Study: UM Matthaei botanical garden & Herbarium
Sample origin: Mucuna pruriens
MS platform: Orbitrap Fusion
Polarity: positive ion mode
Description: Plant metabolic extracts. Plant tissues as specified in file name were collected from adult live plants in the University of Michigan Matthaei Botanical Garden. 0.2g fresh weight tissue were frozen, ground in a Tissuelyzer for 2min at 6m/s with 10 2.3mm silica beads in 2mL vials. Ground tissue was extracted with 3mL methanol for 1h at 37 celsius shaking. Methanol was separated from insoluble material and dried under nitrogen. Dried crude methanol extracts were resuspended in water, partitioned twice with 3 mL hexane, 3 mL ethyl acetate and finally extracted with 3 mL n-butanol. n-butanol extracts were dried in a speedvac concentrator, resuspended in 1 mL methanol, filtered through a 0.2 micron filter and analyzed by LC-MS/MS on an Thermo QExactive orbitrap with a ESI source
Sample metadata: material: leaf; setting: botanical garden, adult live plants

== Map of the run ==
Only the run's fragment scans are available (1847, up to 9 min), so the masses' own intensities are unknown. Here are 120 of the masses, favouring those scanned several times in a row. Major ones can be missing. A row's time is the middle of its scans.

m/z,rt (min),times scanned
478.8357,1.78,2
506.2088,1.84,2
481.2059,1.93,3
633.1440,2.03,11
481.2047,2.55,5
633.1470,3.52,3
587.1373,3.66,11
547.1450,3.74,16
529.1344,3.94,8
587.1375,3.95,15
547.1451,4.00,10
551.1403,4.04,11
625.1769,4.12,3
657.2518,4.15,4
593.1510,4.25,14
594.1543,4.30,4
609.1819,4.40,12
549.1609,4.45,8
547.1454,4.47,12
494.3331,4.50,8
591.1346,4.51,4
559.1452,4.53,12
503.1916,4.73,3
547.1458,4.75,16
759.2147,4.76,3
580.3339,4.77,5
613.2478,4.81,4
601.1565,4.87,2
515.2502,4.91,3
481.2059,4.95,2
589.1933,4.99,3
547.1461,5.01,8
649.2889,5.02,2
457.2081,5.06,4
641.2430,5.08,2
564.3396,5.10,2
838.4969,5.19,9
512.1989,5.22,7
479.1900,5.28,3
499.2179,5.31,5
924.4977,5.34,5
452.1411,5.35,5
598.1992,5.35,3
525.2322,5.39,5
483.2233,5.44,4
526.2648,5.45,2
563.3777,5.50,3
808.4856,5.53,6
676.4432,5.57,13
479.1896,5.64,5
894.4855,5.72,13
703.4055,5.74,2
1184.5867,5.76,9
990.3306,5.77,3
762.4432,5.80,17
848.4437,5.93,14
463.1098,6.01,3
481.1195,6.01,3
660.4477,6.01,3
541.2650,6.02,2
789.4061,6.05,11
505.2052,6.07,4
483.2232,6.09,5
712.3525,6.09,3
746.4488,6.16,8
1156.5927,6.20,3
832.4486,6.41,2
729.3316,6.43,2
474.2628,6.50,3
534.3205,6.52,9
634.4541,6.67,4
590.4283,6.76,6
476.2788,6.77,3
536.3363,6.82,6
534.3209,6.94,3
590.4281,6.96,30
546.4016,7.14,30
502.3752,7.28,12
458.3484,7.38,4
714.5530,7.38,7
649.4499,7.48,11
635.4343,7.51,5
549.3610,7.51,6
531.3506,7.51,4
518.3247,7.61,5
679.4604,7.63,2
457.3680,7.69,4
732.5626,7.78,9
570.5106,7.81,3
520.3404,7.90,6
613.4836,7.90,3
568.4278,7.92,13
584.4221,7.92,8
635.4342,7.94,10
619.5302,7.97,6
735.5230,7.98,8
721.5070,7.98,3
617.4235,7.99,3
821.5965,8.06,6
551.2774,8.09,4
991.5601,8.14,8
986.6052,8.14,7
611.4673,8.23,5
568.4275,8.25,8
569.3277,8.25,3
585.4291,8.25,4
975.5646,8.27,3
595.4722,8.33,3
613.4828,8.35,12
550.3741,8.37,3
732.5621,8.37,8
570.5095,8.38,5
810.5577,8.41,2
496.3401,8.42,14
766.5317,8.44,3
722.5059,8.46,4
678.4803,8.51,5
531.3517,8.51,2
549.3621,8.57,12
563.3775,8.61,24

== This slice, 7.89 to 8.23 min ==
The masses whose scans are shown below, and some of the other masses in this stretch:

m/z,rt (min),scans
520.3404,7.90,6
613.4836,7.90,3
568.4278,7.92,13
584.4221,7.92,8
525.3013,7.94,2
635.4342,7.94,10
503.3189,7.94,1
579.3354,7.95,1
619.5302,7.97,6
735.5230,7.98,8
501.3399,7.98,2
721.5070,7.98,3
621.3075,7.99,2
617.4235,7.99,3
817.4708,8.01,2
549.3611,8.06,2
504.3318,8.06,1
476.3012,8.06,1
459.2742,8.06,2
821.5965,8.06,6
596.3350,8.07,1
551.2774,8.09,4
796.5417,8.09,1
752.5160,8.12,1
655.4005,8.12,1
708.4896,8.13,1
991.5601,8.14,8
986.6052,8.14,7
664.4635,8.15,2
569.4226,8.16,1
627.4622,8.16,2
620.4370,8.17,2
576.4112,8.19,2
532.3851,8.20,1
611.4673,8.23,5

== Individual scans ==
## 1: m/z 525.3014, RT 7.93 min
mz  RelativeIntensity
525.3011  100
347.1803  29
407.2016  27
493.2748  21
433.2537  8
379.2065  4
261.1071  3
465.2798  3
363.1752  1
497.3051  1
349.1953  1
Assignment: Ranked ion formulas (unconfirmed): C35H41O4+, score 0.43. Neutral losses: CH4O to 493.2748, C2H4O2 to 465.2798.

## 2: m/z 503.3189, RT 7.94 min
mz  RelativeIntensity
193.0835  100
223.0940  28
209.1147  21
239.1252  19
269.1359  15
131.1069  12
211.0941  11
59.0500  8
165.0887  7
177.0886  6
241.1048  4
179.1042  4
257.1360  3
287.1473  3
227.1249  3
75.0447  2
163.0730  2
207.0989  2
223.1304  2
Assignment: Fragments with one fitting formula: 131.1069 C7H15O2+.

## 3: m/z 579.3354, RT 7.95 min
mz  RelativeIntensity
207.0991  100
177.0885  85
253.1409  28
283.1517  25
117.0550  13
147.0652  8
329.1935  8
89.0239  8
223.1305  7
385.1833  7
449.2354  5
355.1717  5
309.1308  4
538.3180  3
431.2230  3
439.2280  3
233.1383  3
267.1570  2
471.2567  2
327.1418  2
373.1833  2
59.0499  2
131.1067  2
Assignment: Fragments with one fitting formula: 117.0550 C5H9O3+, 89.0239 C3H5O3+.

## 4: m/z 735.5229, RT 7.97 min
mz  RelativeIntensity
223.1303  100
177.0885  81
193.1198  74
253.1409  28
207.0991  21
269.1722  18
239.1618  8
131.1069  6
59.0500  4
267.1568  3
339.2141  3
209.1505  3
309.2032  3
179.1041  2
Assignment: Best ion formula, uncertain: C37H76NaO12+. This ion alone may not settle the call.
Peak formulas, by exact mass:
  269.1722 = C13H26NaO4+
  239.1618 = C12H24NaO3+
  131.1069 = C7H15O2+
  59.0500 = C3H7O+

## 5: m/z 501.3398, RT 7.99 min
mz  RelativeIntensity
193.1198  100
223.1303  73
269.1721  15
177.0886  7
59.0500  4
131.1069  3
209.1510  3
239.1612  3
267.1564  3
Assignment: Ranked ion formulas (unconfirmed): C25H50NaO8+, score 0.37.

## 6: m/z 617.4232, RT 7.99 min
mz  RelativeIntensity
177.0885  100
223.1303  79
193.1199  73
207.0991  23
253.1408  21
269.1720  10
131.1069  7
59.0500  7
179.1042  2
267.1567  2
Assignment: Fragments with one fitting formula: 131.1069 C7H15O2+.

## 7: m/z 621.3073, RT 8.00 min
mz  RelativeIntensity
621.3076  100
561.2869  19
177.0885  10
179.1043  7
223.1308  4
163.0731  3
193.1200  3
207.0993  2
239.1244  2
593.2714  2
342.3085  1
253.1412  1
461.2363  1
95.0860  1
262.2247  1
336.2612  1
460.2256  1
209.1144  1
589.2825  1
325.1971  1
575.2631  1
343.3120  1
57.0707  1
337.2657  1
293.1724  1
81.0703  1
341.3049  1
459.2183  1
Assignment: Neutral losses: C2H4O2 to 561.2869. Fragments with one fitting formula: 95.0860 C7H11+.

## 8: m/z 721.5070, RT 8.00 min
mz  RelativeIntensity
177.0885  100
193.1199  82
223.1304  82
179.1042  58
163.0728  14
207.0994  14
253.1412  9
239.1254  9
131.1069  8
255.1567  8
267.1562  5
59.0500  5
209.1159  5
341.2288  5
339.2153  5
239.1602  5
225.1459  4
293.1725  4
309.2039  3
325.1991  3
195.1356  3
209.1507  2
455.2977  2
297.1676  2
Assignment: Best ion formula, uncertain: C36H74NaO12+. This ion alone may not settle the call.
Peak formulas, by exact mass:
  255.1567 = C12H24NaO4+
  225.1459 = C11H22NaO3+
  131.1069 = C7H15O2+
  59.0500 = C3H7O+

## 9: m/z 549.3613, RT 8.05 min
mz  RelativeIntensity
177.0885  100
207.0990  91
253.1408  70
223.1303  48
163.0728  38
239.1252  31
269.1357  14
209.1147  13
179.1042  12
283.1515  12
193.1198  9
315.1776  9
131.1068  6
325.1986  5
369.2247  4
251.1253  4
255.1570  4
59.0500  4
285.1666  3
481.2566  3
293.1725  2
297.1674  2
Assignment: Ranked ion formulas (unconfirmed): C26H54NaO10+, score 0.24. Fragments with one fitting formula: 131.1068 C7H15O2+.

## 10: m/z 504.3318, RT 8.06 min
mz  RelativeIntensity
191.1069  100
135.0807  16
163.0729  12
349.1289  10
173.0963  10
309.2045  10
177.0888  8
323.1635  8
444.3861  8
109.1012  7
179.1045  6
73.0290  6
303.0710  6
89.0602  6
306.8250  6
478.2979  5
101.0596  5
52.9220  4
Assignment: Best ion formula, uncertain: C29H46NO6+. This scan alone may not settle the call.
Peak formulas, by exact mass:
  191.1069 = C12H15O2+
  173.0963 = C12H13O+
  135.0807 = C9H11O+
  109.1012 = C8H13+
  101.0596 = C5H9O2+
  73.0290 = C3H5O2+

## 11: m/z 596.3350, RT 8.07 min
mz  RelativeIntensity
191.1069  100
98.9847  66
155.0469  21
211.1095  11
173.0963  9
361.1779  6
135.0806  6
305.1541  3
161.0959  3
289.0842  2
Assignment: C31H51NO8P+; most likely C31H47O8P as [M+NH4]+. No structure assigned.
Peak formulas, by exact mass:
  361.1779 = C17H30O6P+
  211.1095 = C8H20O4P+
  191.1069 = C12H15O2+
  173.0963 = C12H13O+
  155.0469 = C4H12O4P+
  135.0806 = C9H11O+
  98.9847 = H4O4P+

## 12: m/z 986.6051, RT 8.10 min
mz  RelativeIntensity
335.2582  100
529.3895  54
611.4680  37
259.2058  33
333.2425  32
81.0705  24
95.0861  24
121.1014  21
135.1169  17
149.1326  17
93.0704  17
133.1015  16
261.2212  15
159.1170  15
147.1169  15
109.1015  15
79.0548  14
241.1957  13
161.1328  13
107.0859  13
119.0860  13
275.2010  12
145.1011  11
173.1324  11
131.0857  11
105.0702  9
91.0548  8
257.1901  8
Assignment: Fragments with one fitting formula: 173.1324 C13H17+, 161.1328 C12H17+, 159.1170 C12H15+, 149.1326 C11H17+, 147.1169 C11H15+, 145.1011 C11H13+, 135.1169 C10H15+, 133.1015 C10H13+, 131.0857 C10H11+, 121.1014 C9H13+, 119.0860 C9H11+, 109.1015 C8H13+, 107.0859 C8H11+, 105.0702 C8H9+, 95.0861 C7H11+, 93.0704 C7H9+, 91.0548 C7H7+, 81.0705 C6H9+, 79.0548 C6H7+.

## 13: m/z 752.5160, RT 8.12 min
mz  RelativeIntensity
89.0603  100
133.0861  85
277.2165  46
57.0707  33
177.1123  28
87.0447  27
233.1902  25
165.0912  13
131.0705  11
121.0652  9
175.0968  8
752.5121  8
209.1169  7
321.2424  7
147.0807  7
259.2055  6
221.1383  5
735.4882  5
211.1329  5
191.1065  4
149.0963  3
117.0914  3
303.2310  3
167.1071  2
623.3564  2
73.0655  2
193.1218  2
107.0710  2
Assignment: [M+NH4]+ of C38H70O13, probably CC(C)(C)CC(C)(C)c1ccc(OCCOCCOCCOCCOCCOCCOCCOCCOCCOCCOCCOCCO)cc1.
Peak formulas, by exact mass:
  752.5121 = C38H74NO13+ precursor
  735.4882 = C38H71O13+ loss of NH3
  321.2424 = C20H33O3+ from *CCOCCOCCOc1ccc(C(C)(C)CC(C)(C)C)cc1
  277.2165 = C18H29O2+ from *CCOCCOc1ccc(C(C)(C)CC(C)(C)C)cc1
  259.2055 = C18H27O+
  233.1902 = C16H25O+ from *CCOc1ccc(C(C)(C)CC(C)(C)C)cc1
  221.1383 = C10H21O5+ from *CCOCCOCCOCCOCCO
  211.1329 = C12H19O3+
  209.1169 = C12H17O3+
  191.1065 = C12H15O2+
  177.1123 = C8H17O4+ from *CCOCCOCCOCCO
  175.0968 = C8H15O4+
  165.0912 = C10H13O2+
  147.0807 = C10H11O+
  133.0861 = C6H13O3+ from *CCOCCOCCO
  131.0705 = C6H11O3+
  121.0652 = C8H9O+
  89.0603 = C4H9O2+ from *CCOCCO
  87.0447 = C4H7O2+
  57.0707 = C4H9+ from *C(C)(C)C
Structure candidates for C38H70O13 [M+NH4]+, most likely first:
  CC(C)(C)CC(C)(C)c1ccc(OCCOCCOCCOCCOCCOCCOCCOCCOCCOCCOCCOCCO)cc1, p=0.74
  CCCCCCCCc1ccc(OCCOCCOCCOCCOCCOCCOCCOCCOCCOCCOCCOCCO)cc1, p=0.04
  other, p=0.22

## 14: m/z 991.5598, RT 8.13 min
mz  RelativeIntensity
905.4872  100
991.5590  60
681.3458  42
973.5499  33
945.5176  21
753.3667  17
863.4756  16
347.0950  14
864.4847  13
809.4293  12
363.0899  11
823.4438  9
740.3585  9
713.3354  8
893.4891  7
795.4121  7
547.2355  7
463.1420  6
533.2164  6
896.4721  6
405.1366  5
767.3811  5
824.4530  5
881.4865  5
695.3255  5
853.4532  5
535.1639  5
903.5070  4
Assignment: Neutral losses: H2O to 973.5499, C2H6O to 945.5176.

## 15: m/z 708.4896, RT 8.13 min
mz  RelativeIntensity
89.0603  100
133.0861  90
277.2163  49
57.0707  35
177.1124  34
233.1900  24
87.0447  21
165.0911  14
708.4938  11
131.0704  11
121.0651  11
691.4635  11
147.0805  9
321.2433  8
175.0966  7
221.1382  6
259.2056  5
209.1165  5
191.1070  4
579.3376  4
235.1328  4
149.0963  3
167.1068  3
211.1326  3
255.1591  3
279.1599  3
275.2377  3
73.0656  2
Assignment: Tentatively Octoxynol-11, CC(C)(C)CC(C)(C)c1ccc(OCCOCCOCCOCCOCCOCCOCCOCCOCCOCCOCCO)cc1 (C36H66O12, [M+NH4]+).
Peak formulas, by exact mass:
  708.4938 = C36H70NO12+ precursor
  691.4635 = C36H67O12+ loss of NH3
  579.3376 = C28H51O12+
  321.2433 = C20H33O3+
  277.2163 = C18H29O2+
  259.2056 = C18H27O+
  233.1900 = C16H25O+
  221.1382 = C10H21O5+
  191.1070 = C12H15O2+
  177.1124 = C8H17O4+
  175.0966 = C8H15O4+
  165.0911 = C10H13O2+
  147.0805 = C10H11O+
  133.0861 = C6H13O3+
  131.0704 = C6H11O3+
  121.0651 = C8H9O+
  89.0603 = C4H9O2+
  87.0447 = C4H7O2+
  57.0707 = C4H9+
Structure candidates for C36H66O12 [M+NH4]+, most likely first:
  Octoxynol-11, CC(C)(C)CC(C)(C)c1ccc(OCCOCCOCCOCCOCCOCCOCCOCCOCCOCCOCCO)cc1, p=0.57
  CCCCCCCCc1ccc(OCCOCCOCCOCCOCCOCCOCCOCCOCCOCCOCCO)cc1, p=0.08
  other, p=0.35

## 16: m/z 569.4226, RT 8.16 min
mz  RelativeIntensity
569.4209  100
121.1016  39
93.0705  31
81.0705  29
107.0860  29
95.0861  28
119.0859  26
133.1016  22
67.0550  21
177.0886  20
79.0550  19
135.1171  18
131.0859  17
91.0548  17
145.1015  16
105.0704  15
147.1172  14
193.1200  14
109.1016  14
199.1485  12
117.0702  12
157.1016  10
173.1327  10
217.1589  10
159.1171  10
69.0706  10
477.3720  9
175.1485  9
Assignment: The ion is C36H57O5+.
Peak formulas, by exact mass:
  569.4209 = C36H57O5+ precursor
  477.3720 = C33H49O2+ loss of C3H8O3
  217.1589 = C15H21O+
  199.1485 = C15H19+
  175.1485 = C13H19+
  173.1327 = C13H17+
  159.1171 = C12H15+
  157.1016 = C12H13+
  147.1172 = C11H15+
  145.1015 = C11H13+
  135.1171 = C10H15+
  133.1016 = C10H13+
  131.0859 = C10H11+
  121.1016 = C9H13+
  119.0859 = C9H11+
  117.0702 = C9H9+
  109.1016 = C8H13+
  107.0860 = C8H11+
  105.0704 = C8H9+
  95.0861 = C7H11+
  93.0705 = C7H9+
  91.0548 = C7H7+
  81.0705 = C6H9+
  79.0550 = C6H7+
  69.0706 = C5H9+
  67.0550 = C5H7+

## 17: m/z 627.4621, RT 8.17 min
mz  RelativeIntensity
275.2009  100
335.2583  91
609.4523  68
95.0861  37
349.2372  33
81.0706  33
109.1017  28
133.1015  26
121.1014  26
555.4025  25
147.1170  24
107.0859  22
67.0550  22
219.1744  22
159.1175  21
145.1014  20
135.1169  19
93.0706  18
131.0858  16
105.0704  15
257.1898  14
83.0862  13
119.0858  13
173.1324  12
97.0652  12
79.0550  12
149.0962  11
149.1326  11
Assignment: Best ion formula, uncertain: C39H63O6+.
Peak formulas, by exact mass:
  609.4523 = C39H61O5+ loss of H2O
  349.2372 = C21H33O4+
  335.2583 = C21H35O3+
  275.2009 = C18H27O2+
  257.1898 = C18H25O+
  219.1744 = C15H23O+
  173.1324 = C13H17+
  159.1175 = C12H15+
  149.1326 = C11H17+
  149.0962 = C10H13O+
  147.1170 = C11H15+
  145.1014 = C11H13+
  135.1169 = C10H15+
  133.1015 = C10H13+
  131.0858 = C10H11+
  121.1014 = C9H13+
  119.0858 = C9H11+
  109.1017 = C8H13+
  107.0859 = C8H11+
  105.0704 = C8H9+
  97.0652 = C6H9O+
  95.0861 = C7H11+
  93.0706 = C7H9+
  83.0862 = C6H11+
  81.0706 = C6H9+
  79.0550 = C6H7+
  67.0550 = C5H7+

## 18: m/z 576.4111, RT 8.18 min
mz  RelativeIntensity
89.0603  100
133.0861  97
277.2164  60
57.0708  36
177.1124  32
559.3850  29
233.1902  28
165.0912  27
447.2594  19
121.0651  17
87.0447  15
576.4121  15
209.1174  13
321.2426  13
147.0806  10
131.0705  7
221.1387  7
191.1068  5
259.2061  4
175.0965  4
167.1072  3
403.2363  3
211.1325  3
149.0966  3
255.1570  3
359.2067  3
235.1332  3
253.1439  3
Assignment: Tentatively Anapoe-X-114, CC(C)(C)CC(C)(C)c1ccc(OCCOCCOCCOCCOCCOCCOCCOCCO)cc1 (C30H54O9, [M+NH4]+).
Peak formulas, by exact mass:
  576.4121 = C30H58NO9+ precursor
  559.3850 = C30H55O9+ loss of NH3
  447.2594 = C22H39O9+
  277.2164 = C18H29O2+
  259.2061 = C18H27O+
  233.1902 = C16H25O+
  221.1387 = C10H21O5+
  209.1174 = C12H17O3+
  191.1068 = C12H15O2+
  177.1124 = C8H17O4+
  175.0965 = C8H15O4+
  165.0912 = C10H13O2+
  147.0806 = C10H11O+
  133.0861 = C6H13O3+
  131.0705 = C6H11O3+
  121.0651 = C8H9O+
  89.0603 = C4H9O2+
  87.0447 = C4H7O2+
  57.0708 = C4H9+
Structure candidates for C30H54O9 [M+NH4]+, most likely first:
  Anapoe-X-114, CC(C)(C)CC(C)(C)c1ccc(OCCOCCOCCOCCOCCOCCOCCOCCO)cc1, p=0.54
  CCCCCCCCc1ccc(OCCOCCOCCOCCOCCOCCOCCOCCO)cc1, p=0.11
  other, p=0.35

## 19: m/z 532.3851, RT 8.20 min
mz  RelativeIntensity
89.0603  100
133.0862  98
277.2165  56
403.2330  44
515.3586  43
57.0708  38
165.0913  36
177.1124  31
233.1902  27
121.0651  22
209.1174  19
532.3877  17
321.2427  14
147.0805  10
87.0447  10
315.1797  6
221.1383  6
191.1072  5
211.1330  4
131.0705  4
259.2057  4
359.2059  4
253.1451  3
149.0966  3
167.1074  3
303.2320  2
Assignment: [M+NH4]+ of C28H50O8, probably CC(C)(C)CC(C)(C)c1ccc(OCCOCCOCCOCCOCCOCCOCCO)cc1.
Peak formulas, by exact mass:
  532.3877 = C28H54NO8+ precursor
  515.3586 = C28H51O8+ loss of NH3
  403.2330 = C20H35O8+ from *c1ccc(OCCOCCOCCOCCOCCOCCOCCO)cc1
  315.1797 = C16H27O6+
  277.2165 = C18H29O2+ from *CCOCCOc1ccc(C(C)(C)CC(C)(C)C)cc1
  233.1902 = C16H25O+ from *CCOc1ccc(C(C)(C)CC(C)(C)C)cc1
  211.1330 = C12H19O3+
  209.1174 = C12H17O3+
  191.1072 = C12H15O2+
  165.0913 = C10H13O2+
  147.0805 = C10H11O+
  131.0705 = C6H11O3+
  121.0651 = C8H9O+
  87.0447 = C4H7O2+
  57.0708 = C4H9+ from *C(C)(C)C
Structure candidates for C28H50O8 [M+NH4]+, most likely first:
  CC(C)(C)CC(C)(C)c1ccc(OCCOCCOCCOCCOCCOCCOCCO)cc1, p=0.79
  other, p=0.21

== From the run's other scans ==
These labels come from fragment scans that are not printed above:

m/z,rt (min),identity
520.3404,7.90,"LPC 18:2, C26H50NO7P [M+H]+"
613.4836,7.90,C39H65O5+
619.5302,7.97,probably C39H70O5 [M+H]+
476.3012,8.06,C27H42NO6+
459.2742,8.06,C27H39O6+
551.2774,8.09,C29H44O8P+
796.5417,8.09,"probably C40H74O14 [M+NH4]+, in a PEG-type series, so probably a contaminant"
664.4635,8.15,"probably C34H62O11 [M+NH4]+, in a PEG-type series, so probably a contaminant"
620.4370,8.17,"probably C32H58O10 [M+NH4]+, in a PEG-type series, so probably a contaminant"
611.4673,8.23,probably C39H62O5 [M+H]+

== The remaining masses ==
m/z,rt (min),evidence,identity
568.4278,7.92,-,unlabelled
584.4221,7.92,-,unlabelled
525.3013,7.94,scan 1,unlabelled
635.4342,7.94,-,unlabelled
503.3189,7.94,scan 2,unlabelled
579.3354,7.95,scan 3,unlabelled
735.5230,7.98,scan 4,tentatively C37H76NaO12+
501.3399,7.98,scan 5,unlabelled
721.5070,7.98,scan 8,tentatively C36H74NaO12+
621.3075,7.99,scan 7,unlabelled
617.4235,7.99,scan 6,unlabelled
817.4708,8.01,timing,"probably [M+K]+ of the molecule that gives 796.5417 (C40H74O14), in a PEG-type series, so probably a contaminant"
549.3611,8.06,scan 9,unlabelled
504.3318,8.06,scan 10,tentatively C29H46NO6+
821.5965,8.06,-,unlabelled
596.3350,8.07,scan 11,probably C31H47O8P [M+NH4]+
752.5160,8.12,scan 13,"likely CC(C)(C)CC(C)(C)c1ccc(OCCOCCOCCOCCOCCOCCOCCOCCOCCOCCOCCOCCO)cc1, C38H70O13 [M+NH4]+, usually a lab contaminant"
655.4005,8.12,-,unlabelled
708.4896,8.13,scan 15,"tentatively Octoxynol-11, C36H66O12 [M+NH4]+, usually a lab contaminant"
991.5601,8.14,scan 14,unlabelled
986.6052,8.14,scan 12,unlabelled
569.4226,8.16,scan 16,C36H57O5+
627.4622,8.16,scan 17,tentatively C39H63O6+
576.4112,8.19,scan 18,"tentatively Anapoe-X-114, C30H54O9 [M+NH4]+, usually a lab contaminant"
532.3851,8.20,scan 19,"likely CC(C)(C)CC(C)(C)c1ccc(OCCOCCOCCOCCOCCOCCOCCO)cc1, C28H50O8 [M+NH4]+, usually a lab contaminant"

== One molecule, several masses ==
- At 8.09 min, 2 masses probably come from one molecule, C40H74O14, in a PEG-type series, so probably a contaminant: 796.5417 [M+NH4]+ and 817.4708 [M+K]+.